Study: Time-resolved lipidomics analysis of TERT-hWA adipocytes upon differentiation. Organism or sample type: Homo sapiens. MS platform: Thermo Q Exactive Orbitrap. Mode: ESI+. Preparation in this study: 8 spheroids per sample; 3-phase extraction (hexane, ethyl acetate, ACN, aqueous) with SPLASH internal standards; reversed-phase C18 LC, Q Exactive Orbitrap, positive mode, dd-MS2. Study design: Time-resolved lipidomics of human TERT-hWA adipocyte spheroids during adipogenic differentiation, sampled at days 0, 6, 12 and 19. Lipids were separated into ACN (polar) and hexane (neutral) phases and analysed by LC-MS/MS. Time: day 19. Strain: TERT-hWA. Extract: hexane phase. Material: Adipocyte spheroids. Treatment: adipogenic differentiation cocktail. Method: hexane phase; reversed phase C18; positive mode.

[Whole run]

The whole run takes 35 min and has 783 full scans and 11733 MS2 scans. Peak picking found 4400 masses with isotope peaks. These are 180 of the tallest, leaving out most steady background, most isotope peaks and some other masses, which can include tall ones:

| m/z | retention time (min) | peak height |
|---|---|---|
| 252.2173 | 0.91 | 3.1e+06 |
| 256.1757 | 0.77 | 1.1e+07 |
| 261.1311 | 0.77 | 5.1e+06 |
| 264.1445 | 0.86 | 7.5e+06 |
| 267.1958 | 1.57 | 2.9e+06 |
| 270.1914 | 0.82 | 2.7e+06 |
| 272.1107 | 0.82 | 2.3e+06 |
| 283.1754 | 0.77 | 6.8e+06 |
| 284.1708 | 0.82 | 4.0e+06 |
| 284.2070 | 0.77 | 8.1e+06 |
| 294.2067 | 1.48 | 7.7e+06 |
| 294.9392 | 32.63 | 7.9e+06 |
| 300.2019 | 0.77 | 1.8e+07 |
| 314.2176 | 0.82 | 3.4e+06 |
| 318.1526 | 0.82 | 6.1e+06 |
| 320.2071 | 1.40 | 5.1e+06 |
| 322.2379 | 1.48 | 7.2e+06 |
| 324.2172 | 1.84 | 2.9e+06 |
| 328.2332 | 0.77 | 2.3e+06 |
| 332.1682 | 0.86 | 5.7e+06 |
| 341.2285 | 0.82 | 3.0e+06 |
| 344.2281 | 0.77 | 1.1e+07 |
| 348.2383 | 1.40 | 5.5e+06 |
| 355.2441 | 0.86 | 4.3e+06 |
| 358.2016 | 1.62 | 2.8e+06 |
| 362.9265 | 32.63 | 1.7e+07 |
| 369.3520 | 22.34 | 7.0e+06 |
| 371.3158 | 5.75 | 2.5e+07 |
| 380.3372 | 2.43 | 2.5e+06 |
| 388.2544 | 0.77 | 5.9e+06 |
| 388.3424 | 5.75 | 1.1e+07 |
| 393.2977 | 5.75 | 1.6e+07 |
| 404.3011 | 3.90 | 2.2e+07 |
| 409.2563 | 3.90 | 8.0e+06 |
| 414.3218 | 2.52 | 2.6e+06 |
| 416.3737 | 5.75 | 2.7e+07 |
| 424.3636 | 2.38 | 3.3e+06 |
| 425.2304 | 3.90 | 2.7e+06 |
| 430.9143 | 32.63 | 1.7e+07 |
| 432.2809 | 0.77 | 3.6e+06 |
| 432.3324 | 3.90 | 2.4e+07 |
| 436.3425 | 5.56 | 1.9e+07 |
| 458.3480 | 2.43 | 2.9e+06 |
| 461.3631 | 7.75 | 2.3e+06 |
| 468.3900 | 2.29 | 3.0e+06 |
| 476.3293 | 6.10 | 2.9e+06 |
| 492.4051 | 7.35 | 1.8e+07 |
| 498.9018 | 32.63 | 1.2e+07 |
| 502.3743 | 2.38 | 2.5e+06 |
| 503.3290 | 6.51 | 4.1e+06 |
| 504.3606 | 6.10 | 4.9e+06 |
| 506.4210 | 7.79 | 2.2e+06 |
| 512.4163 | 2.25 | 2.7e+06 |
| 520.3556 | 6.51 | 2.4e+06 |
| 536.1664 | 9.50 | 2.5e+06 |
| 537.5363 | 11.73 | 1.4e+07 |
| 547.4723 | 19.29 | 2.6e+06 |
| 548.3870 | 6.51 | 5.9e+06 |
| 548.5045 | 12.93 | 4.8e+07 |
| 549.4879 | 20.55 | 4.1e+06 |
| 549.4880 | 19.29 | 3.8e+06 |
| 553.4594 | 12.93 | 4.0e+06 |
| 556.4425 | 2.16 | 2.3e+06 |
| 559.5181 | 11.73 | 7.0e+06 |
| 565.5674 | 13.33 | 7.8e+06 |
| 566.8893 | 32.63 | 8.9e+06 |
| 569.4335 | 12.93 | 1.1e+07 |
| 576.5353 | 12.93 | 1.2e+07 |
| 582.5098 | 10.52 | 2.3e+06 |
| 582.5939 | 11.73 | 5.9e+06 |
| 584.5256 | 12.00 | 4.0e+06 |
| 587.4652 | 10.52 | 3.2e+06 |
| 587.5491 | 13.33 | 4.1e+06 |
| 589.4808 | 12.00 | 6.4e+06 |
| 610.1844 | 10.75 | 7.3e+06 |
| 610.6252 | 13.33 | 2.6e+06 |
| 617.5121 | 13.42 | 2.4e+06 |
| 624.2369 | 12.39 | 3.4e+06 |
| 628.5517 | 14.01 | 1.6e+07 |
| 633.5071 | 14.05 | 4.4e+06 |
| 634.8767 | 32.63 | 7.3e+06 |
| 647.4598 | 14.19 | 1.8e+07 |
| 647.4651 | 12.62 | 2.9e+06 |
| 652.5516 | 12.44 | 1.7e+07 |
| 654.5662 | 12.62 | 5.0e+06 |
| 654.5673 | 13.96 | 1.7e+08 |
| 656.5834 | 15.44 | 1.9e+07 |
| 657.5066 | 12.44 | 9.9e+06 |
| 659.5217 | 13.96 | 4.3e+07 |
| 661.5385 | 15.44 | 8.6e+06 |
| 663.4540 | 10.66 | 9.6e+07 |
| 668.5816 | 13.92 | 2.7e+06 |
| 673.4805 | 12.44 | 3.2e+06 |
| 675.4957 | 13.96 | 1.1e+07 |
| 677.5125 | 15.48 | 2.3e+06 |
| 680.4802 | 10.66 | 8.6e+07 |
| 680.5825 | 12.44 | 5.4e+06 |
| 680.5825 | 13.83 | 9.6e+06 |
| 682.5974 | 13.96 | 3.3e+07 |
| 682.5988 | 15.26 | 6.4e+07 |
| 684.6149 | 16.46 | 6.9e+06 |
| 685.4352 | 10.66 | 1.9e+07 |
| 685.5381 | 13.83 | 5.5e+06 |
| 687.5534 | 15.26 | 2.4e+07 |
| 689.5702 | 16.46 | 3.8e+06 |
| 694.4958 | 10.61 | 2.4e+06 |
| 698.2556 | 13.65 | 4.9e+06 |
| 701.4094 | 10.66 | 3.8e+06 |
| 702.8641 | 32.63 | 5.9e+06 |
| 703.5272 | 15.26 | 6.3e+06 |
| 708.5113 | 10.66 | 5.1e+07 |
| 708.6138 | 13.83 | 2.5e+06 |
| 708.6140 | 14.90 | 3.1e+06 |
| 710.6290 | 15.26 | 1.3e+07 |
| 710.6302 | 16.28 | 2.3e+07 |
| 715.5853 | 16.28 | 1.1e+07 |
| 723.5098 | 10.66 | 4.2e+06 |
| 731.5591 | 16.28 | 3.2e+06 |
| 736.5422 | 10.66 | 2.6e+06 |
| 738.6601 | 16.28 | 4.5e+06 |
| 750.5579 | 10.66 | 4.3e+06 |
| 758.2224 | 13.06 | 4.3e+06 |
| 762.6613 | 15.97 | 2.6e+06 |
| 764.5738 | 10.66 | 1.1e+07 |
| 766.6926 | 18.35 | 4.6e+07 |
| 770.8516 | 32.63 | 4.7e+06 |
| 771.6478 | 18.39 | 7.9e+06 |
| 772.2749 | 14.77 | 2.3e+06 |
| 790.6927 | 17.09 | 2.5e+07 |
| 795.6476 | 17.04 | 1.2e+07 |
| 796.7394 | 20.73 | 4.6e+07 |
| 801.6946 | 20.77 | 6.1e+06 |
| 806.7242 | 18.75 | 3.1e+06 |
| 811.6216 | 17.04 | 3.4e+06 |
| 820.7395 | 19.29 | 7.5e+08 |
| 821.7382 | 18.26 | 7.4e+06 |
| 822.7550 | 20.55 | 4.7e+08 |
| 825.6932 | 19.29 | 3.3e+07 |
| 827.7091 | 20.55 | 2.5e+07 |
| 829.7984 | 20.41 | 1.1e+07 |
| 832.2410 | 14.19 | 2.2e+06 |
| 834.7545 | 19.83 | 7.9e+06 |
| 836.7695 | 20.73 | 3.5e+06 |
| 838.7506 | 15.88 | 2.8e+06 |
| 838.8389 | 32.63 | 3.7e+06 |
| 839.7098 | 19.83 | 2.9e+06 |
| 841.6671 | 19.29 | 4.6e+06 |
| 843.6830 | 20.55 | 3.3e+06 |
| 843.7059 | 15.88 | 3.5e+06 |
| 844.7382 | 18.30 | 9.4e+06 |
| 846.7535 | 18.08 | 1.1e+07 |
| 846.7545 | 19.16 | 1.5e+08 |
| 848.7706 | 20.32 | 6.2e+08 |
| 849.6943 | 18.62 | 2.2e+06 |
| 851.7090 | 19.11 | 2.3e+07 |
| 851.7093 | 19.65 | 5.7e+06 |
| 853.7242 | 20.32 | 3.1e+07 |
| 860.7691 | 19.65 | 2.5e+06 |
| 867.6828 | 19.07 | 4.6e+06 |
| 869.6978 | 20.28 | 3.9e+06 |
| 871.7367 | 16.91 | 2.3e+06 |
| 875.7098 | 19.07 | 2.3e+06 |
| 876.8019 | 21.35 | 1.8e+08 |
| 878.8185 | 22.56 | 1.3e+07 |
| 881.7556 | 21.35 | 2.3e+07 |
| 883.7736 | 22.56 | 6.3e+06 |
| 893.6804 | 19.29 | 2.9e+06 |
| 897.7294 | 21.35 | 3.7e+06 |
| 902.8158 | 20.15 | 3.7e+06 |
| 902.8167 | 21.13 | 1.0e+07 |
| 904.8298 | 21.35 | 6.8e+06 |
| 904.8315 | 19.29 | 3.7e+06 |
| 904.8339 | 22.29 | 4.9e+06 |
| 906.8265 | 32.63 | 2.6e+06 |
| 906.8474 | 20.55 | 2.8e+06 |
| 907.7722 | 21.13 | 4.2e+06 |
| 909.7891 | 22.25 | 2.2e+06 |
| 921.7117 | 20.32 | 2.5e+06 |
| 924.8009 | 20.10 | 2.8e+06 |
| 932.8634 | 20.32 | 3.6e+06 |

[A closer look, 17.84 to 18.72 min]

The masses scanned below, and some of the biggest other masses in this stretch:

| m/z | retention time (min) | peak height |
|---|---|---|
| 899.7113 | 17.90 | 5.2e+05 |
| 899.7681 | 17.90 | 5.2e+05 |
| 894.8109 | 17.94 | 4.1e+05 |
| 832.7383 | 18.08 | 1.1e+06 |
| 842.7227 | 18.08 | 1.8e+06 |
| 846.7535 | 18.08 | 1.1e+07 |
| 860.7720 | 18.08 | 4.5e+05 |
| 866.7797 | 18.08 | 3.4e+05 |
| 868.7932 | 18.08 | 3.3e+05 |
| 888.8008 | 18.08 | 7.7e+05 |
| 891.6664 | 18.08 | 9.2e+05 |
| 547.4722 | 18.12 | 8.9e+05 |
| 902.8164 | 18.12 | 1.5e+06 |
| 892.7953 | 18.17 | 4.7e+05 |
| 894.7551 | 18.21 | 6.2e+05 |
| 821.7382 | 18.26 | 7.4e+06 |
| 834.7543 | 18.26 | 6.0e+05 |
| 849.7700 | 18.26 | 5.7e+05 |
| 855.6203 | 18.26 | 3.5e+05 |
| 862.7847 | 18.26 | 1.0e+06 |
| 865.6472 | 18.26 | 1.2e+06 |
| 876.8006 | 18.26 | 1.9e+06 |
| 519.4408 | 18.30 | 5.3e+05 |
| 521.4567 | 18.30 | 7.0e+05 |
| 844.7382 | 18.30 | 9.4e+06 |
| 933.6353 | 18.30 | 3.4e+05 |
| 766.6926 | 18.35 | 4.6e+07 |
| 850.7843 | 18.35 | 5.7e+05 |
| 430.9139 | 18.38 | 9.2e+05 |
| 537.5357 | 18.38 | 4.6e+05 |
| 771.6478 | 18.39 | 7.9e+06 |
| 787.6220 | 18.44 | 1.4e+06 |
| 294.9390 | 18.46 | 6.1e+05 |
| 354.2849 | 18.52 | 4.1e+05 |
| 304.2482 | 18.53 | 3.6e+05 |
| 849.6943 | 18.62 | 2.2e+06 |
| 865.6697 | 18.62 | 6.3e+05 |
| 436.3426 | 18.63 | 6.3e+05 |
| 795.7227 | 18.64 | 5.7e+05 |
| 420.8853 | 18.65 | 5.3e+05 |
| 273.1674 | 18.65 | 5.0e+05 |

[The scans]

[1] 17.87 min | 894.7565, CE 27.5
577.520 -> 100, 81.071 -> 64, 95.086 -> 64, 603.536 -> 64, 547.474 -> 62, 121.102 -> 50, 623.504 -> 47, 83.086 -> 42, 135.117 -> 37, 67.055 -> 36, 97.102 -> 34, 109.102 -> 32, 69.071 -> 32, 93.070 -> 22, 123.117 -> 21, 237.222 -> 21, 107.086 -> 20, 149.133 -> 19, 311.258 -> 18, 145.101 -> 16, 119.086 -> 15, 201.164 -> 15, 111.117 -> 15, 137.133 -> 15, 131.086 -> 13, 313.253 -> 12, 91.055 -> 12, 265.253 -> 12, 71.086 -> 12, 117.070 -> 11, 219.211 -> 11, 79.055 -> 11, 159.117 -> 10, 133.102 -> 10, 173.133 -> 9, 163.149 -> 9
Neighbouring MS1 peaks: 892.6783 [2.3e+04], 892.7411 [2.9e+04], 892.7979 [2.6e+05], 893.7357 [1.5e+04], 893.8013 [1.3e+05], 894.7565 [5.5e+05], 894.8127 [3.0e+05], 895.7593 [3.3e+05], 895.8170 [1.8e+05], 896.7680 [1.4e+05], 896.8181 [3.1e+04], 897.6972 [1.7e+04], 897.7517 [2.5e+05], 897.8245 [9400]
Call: triacylglycerol; TG 54:7; C57H96O6; [M+NH4]+.
Peak formulas, by exact mass:
  m/z 67.055 C5H7+
  m/z 69.071 C5H9+
  m/z 71.086 C5H11+
  m/z 79.055 C6H7+
  m/z 81.071 C6H9+
  m/z 83.086 C6H11+
  m/z 91.055 C7H7+
  m/z 93.070 C7H9+
  m/z 95.086 C7H11+
  m/z 97.102 C7H13+
  m/z 107.086 C8H11+
  m/z 109.102 C8H13+
  m/z 111.117 C8H15+
  m/z 117.070 C9H9+
  m/z 119.086 C9H11+
  m/z 121.102 C9H13+
  m/z 123.117 C9H15+
  m/z 131.086 C10H11+
  m/z 133.102 C10H13+
  m/z 135.117 C10H15+
  m/z 137.133 C10H17+
  m/z 145.101 C11H13+
  m/z 149.133 C11H17+
  m/z 159.117 C12H15+
  m/z 163.149 C12H19+
  m/z 173.133 C13H17+
  m/z 201.164 C15H21+
  m/z 219.211 C16H27+
  m/z 237.222 C16H29O+
  m/z 265.253 C18H33O+
  m/z 313.253 C22H33O+
  m/z 547.474 C35H63O4+
  m/z 577.520 C37H69O4+
  m/z 603.536 C39H71O4+
  m/z 623.504 C41H67O4+

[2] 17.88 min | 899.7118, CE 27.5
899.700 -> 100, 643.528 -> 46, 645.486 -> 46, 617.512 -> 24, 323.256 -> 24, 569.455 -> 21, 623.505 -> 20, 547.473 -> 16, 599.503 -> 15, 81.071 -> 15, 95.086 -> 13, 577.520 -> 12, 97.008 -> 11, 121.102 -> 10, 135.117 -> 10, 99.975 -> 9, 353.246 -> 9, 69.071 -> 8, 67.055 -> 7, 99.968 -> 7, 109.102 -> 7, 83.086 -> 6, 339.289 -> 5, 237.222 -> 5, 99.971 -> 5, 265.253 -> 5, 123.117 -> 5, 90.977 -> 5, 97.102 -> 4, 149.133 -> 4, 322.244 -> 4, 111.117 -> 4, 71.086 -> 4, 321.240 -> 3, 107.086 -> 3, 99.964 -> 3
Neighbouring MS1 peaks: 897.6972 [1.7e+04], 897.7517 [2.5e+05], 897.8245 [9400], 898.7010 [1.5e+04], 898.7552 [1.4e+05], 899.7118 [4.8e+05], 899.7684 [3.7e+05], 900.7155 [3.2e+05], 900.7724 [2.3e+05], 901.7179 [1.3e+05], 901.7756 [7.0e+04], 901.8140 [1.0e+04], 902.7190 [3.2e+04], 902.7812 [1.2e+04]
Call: Likely formula C57H96O6 ([M+Na]+, ion C57H96NaO6+). Confidence 0.95. Class: Glycerolipids.
Peak formulas, by exact mass:
  m/z 67.055 C5H7+
  m/z 69.071 C5H9+
  m/z 71.086 C5H11+
  m/z 81.071 C6H9+
  m/z 83.086 C6H11+
  m/z 95.086 C7H11+
  m/z 97.102 C7H13+
  m/z 107.086 C8H11+
  m/z 109.102 C8H13+
  m/z 111.117 C8H15+
  m/z 121.102 C9H13+
  m/z 123.117 C9H15+
  m/z 135.117 C10H15+
  m/z 149.133 C11H17+
  m/z 237.222 C16H29O+
  m/z 265.253 C18H33O+
  m/z 321.240 C18H34NaO3+
  m/z 323.256 C18H36NaO3+
  m/z 339.289 C19H40NaO3+
  m/z 353.246 C22H34NaO2+
  m/z 569.455 C35H62NaO4+
  m/z 599.503 C37H68NaO4+
  m/z 617.512 C37H70NaO5+
  m/z 643.528 C39H72NaO5+
  m/z 645.486 C41H66NaO4+

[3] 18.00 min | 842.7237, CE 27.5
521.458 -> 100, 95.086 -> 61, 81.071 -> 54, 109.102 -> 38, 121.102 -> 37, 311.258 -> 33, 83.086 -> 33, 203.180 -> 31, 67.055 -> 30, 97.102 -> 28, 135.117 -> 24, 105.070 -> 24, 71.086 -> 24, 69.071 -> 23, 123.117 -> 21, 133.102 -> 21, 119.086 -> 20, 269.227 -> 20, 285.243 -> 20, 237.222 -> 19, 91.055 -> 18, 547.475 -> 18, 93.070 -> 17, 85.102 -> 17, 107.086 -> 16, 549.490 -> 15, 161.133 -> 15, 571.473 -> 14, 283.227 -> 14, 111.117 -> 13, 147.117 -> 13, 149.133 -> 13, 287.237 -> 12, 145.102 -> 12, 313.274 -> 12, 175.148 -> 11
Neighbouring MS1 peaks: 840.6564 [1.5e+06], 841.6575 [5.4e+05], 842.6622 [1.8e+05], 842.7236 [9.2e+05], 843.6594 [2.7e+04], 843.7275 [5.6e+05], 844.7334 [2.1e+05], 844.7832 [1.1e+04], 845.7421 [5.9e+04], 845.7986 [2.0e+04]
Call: Tentative composition C53H96NO6+.
Peak formulas, by exact mass:
  m/z 67.055 C5H7+
  m/z 69.071 C5H9+
  m/z 71.086 C5H11+
  m/z 81.071 C6H9+
  m/z 83.086 C6H11+
  m/z 85.102 C6H13+
  m/z 91.055 C7H7+
  m/z 93.070 C7H9+
  m/z 95.086 C7H11+
  m/z 97.102 C7H13+
  m/z 105.070 C8H9+
  m/z 107.086 C8H11+
  m/z 109.102 C8H13+
  m/z 111.117 C8H15+
  m/z 119.086 C9H11+
  m/z 121.102 C9H13+
  m/z 123.117 C9H15+
  m/z 133.102 C10H13+
  m/z 135.117 C10H15+
  m/z 145.102 C11H13+
  m/z 147.117 C11H15+
  m/z 149.133 C11H17+
  m/z 161.133 C12H17+
  m/z 175.148 C13H19+
  m/z 203.180 C15H23+
  m/z 237.222 C16H29O+
  m/z 269.227 C20H29+
  m/z 283.227 C17H31O3+
  m/z 285.243 C17H33O3+
  m/z 313.274 C19H37O3+
  m/z 521.458 C33H61O4+
  m/z 547.475 C35H63O4+
  m/z 549.490 C35H65O4+
  m/z 571.473 C37H63O4+

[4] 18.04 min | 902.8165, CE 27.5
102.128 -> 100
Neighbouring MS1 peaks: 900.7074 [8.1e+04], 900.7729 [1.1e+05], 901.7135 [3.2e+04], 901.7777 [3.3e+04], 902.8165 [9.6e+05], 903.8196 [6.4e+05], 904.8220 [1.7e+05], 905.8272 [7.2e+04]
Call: Ion formula C57H108NO6+; adduct and structure open. Confidence 0.92.

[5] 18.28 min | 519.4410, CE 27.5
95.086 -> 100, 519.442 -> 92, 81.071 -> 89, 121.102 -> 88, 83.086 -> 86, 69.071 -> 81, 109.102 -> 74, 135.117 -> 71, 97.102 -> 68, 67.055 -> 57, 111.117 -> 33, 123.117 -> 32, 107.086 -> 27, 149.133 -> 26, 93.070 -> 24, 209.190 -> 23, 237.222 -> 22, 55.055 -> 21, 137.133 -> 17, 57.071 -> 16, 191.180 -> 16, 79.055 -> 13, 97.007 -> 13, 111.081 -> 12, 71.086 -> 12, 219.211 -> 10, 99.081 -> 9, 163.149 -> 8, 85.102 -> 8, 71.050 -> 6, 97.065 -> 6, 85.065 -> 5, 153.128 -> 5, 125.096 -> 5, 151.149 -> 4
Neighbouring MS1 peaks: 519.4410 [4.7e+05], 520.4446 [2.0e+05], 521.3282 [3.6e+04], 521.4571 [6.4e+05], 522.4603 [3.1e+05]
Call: Ion formula C33H59O4+; adduct and structure open. Confidence 0.93. Class: Glycerolipids.
Peak formulas, by exact mass:
  m/z 55.055 C4H7+
  m/z 57.071 C4H9+
  m/z 67.055 C5H7+
  m/z 69.071 C5H9+
  m/z 71.050 C4H7O+
  m/z 71.086 C5H11+
  m/z 79.055 C6H7+
  m/z 81.071 C6H9+
  m/z 83.086 C6H11+
  m/z 85.065 C5H9O+
  m/z 85.102 C6H13+
  m/z 93.070 C7H9+
  m/z 95.086 C7H11+
  m/z 97.065 C6H9O+
  m/z 97.102 C7H13+
  m/z 99.081 C6H11O+
  m/z 107.086 C8H11+
  m/z 109.102 C8H13+
  m/z 111.081 C7H11O+
  m/z 111.117 C8H15+
  m/z 121.102 C9H13+
  m/z 123.117 C9H15+
  m/z 125.096 C8H13O+
  m/z 135.117 C10H15+
  m/z 137.133 C10H17+
  m/z 149.133 C11H17+
  m/z 151.149 C11H19+
  m/z 153.128 C10H17O+
  m/z 163.149 C12H19+
  m/z 191.180 C14H23+
  m/z 209.190 C14H25O+
  m/z 219.211 C16H27+
  m/z 237.222 C16H29O+
  m/z 519.442 C33H59O4+ precursor

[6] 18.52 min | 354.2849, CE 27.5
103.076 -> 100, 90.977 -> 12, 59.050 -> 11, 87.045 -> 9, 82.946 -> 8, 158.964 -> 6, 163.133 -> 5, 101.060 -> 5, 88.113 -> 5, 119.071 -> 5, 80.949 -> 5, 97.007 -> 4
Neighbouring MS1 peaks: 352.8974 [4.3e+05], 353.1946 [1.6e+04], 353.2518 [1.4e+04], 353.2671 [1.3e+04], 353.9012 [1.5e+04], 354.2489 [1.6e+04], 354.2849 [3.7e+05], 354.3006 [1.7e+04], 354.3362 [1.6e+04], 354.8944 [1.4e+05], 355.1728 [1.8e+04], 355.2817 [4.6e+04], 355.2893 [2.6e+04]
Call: [M+NH4]+ of C17H36O6; best candidate, uncertain: CCCCOCCOCCOCOCCOCCOCCCC. Confidence 0.61.
Structure candidates for C17H36O6 [M+NH4]+, most likely first:
  CCCCOCCOCCOCOCCOCCOCCCC, p=0.61
  none of these, p=0.39
Peak formulas, by exact mass:
  m/z 59.050 C3H7O+
  m/z 87.045 C4H7O2+
  m/z 101.060 C5H9O2+
  m/z 103.076 C5H11O2+
  m/z 119.071 C5H11O3+
  m/z 163.133 C8H19O3+

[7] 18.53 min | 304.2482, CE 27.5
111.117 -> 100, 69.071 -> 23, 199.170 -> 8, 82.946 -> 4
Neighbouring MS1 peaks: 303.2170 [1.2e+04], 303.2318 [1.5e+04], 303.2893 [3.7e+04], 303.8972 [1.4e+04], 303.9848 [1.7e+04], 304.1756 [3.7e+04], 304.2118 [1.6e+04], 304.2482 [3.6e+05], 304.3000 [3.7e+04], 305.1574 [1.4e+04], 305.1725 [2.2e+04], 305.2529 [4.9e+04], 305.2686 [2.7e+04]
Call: [M+NH4]+ of C16H30O4, probably 2,2,4-Trimethyl-1,3-pentadienol diisobutyrate, CC(C)C(=O)OCC(C)(C)C(OC(=O)C(C)C)C(C)C. Confidence 0.88. Class: Carboxylic acids and derivatives.
Structure candidates for C16H30O4 [M+NH4]+, most likely first:
  2,2,4-Trimethyl-1,3-pentadienol diisobutyrate, CC(C)C(=O)OCC(C)(C)C(OC(=O)C(C)C)C(C)C, p=0.88
  (3-butanoyloxy-2,2,4-trimethylpentyl) butanoate, CCCC(=O)OCC(C)(C)C(OC(=O)CCC)C(C)C, p=0.04
  none of these, p=0.08
Peak formulas, by exact mass:
  m/z 69.071 C5H9+
  m/z 111.117 C8H15+
  m/z 199.170 C12H23O2+

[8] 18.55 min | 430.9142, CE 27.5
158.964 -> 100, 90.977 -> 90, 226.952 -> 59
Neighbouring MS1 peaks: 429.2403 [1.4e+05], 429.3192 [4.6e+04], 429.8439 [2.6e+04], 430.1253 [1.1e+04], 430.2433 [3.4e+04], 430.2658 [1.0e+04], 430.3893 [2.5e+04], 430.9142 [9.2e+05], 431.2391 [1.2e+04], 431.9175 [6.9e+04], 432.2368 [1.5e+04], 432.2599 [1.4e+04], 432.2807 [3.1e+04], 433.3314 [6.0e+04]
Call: Reads as salt cluster ion. Confidence 0.84.

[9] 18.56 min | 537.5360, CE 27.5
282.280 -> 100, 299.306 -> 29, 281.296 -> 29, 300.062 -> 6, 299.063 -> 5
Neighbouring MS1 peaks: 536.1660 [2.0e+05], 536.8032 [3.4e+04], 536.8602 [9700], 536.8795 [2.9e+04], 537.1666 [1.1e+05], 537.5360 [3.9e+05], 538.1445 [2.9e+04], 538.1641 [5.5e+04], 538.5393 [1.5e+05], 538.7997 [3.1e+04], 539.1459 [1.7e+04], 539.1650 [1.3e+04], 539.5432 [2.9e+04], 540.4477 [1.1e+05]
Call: Likely N-[2-(hexadecanoylamino)ethyl]hexadecanamide, CCCCCCCCCCCCCCCC(=O)NCCNC(=O)CCCCCCCCCCCCCCC or a close isomer (C34H68N2O2, [M+H]+). Confidence 0.73. Class: Fatty Acyls.
Peak formulas, by exact mass:
  m/z 281.296 C18H37N2+
  m/z 282.280 C18H36NO+
  m/z 299.306 C18H39N2O+

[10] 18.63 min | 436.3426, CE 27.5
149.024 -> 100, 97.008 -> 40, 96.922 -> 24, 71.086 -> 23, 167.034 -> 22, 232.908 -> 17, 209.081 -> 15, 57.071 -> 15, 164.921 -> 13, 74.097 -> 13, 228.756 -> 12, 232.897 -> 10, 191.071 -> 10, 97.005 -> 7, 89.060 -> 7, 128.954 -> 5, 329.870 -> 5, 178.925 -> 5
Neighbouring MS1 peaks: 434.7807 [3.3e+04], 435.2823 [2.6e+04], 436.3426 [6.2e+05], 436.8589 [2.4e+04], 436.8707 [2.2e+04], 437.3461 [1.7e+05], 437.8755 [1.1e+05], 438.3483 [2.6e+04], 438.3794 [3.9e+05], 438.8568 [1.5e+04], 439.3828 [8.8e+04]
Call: Likely formula C26H42O4 ([M+NH4]+, ion C26H46NO4+). Confidence 0.96. Class: Benzene and substituted derivatives.
Structure candidates for C26H42O4 [M+NH4]+, most likely first:
  Diisononyl phthalate, CC(C)CCCCCCOC(=O)c1ccccc1C(=O)OCCCCCCC(C)C, p=0.26
  3-O-pentadecyl 1-O-propyl benzene-1,3-dicarboxylate, CCCCCCCCCCCCCCCOC(=O)c1cccc(C(=O)OCCC)c1, p=0.06
  Dinonyl phthalate, CCCCCCCCCOC(=O)c1ccccc1C(=O)OCCCCCCCCC, p=0.04
  bis(2-ethylheptyl) benzene-1,2-dicarboxylate, CCCCCC(CC)COC(=O)c1ccccc1C(=O)OCC(CC)CCCCC, p=0.04
  none of these, p=0.60
Peak formulas, by exact mass:
  m/z 57.071 C4H9+
  m/z 71.086 C5H11+
  m/z 149.024 C8H5O3+
  m/z 167.034 C8H7O4+
  m/z 191.071 C11H11O3+
  m/z 209.081 C11H13O4+

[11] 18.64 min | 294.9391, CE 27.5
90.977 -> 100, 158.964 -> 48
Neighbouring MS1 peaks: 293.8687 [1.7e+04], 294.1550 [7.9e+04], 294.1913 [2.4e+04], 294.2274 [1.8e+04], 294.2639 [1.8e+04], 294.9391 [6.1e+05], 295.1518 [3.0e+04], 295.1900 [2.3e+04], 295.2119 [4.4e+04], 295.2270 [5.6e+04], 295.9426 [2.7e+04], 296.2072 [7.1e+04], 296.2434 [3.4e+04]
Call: Reads as salt cluster ion. Confidence 0.80.

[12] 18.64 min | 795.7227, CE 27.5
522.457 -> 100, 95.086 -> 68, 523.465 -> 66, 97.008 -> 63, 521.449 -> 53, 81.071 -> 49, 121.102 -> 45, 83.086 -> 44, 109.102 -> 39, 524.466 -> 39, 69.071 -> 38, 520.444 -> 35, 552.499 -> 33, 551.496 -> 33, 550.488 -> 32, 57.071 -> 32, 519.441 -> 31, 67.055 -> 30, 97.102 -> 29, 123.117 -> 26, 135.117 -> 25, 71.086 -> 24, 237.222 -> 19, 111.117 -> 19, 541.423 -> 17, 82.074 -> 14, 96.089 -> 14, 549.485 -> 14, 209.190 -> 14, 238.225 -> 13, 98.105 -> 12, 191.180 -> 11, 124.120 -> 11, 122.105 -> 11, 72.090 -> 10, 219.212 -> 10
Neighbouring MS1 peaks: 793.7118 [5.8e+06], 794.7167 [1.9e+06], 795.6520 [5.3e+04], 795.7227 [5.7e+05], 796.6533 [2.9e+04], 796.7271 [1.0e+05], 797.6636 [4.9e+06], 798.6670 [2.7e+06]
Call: Fragments with one fitting formula: 135.117 C10H15+, 123.117 C9H15+, 121.102 C9H13+, 111.117 C8H15+, 109.102 C8H13+, 97.102 C7H13+, 95.086 C7H11+, 83.086 C6H11+, 81.071 C6H9+, 71.086 C5H11+, 69.071 C5H9+, 67.055 C5H7+, 57.071 C4H9+.

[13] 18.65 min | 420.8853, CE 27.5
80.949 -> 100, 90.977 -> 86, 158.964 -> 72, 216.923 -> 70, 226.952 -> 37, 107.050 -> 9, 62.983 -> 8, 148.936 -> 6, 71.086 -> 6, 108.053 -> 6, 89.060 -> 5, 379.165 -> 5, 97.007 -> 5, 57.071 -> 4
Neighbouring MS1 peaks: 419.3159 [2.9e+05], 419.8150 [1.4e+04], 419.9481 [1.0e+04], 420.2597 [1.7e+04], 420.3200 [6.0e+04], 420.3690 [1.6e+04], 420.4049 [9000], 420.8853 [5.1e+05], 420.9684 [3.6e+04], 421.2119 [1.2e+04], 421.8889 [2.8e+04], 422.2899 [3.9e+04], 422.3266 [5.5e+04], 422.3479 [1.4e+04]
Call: Reads as inorganic or metal-containing ion. Confidence 0.80.

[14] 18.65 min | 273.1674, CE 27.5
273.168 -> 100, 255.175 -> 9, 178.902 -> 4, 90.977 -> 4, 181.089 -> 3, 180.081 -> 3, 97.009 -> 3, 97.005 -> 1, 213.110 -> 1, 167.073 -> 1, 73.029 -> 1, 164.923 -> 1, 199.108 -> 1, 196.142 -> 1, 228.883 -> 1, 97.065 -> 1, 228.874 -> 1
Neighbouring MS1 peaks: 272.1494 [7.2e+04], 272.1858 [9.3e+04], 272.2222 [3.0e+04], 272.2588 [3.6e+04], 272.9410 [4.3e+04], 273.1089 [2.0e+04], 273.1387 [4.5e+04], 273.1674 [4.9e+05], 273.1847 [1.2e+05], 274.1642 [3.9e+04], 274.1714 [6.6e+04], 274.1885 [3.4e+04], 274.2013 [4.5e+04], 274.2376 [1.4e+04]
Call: Ion formula C12H26NaO5+; adduct and structure open. Another ion of the same compound would help confirm this.

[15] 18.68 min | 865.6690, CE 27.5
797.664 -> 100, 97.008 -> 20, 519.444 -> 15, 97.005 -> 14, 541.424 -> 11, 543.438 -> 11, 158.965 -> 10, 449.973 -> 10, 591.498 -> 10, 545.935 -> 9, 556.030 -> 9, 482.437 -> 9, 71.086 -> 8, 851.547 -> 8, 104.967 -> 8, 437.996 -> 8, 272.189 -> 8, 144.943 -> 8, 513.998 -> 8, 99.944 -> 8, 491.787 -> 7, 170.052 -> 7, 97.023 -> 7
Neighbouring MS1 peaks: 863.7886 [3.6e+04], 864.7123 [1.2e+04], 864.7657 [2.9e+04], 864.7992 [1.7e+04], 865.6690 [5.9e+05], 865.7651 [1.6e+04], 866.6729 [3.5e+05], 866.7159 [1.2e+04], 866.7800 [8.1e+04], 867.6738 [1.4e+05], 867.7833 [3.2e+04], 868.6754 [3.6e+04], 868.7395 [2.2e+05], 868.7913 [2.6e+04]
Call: Tentative composition C53H94KO6+. Another ion of the same compound would help confirm this.

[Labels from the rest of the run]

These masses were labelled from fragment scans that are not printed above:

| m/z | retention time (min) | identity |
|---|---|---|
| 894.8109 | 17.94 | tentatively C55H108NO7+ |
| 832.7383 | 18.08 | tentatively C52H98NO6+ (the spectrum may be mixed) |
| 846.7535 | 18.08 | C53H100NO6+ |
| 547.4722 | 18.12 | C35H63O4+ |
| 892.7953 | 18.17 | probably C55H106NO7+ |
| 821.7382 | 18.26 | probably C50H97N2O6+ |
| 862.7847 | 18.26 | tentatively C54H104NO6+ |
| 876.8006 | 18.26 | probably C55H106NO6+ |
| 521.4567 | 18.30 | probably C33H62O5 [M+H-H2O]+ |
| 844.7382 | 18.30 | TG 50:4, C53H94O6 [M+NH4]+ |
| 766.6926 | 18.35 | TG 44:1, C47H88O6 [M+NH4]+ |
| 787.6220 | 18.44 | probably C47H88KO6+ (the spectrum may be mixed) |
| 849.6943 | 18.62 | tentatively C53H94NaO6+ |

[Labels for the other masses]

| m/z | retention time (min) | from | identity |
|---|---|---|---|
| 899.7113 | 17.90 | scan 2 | probably C57H96O6 [M+Na]+ |
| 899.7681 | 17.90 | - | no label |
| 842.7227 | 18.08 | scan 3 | tentatively C53H96NO6+ |
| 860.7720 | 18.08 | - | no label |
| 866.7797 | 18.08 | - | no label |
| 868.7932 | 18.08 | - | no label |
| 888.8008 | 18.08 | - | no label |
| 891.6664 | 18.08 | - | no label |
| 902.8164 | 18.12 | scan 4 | C57H108NO6+ |
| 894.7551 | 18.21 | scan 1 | TG 54:7, C57H96O6 [M+NH4]+ |
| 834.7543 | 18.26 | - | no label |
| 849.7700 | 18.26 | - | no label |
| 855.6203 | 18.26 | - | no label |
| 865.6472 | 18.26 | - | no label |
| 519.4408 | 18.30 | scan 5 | C33H59O4+ |
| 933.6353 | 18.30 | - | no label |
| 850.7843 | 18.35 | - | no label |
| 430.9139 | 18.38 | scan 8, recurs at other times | probably a salt cluster ion (perhaps background, or a peak's tail) |
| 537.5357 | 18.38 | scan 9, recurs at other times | likely N-[2-(hexadecanoylamino)ethyl]hexadecanamide or an isomer, C34H68N2O2 [M+H]+, usually a lab contaminant (perhaps background, or a peak's tail) |
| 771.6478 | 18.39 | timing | probably [M+Na]+ of the molecule that gives 766.6926 (TG 44:1) |
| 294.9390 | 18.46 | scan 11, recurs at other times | probably a salt cluster ion (perhaps background, or a peak's tail) |
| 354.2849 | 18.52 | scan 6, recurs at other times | tentatively CCCCOCCOCCOCOCCOCCOCCCC, C17H36O6 [M+NH4]+, usually a lab contaminant (perhaps background, or a peak's tail) |
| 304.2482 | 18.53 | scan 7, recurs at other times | likely 2,2,4-Trimethyl-1,3-pentadienol diisobutyrate, C16H30O4 [M+NH4]+, usually a lab contaminant (perhaps background, or a peak's tail) |
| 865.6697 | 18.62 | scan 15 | tentatively C53H94KO6+ |
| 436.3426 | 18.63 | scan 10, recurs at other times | probably C26H42O4 [M+NH4]+ (perhaps background, or a peak's tail) |
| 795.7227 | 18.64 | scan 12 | no label |
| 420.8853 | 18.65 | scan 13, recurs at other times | probably an inorganic or metal-containing ion (perhaps background, or a peak's tail) |
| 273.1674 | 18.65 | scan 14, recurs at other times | probably C12H26NaO5+ (perhaps background, or a peak's tail) |

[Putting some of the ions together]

- At 18.35 min, 2 masses probably come from one molecule, TG 44:1 (C47H88O6): 766.6926 [M+NH4]+ and 771.6478 [M+Na]+.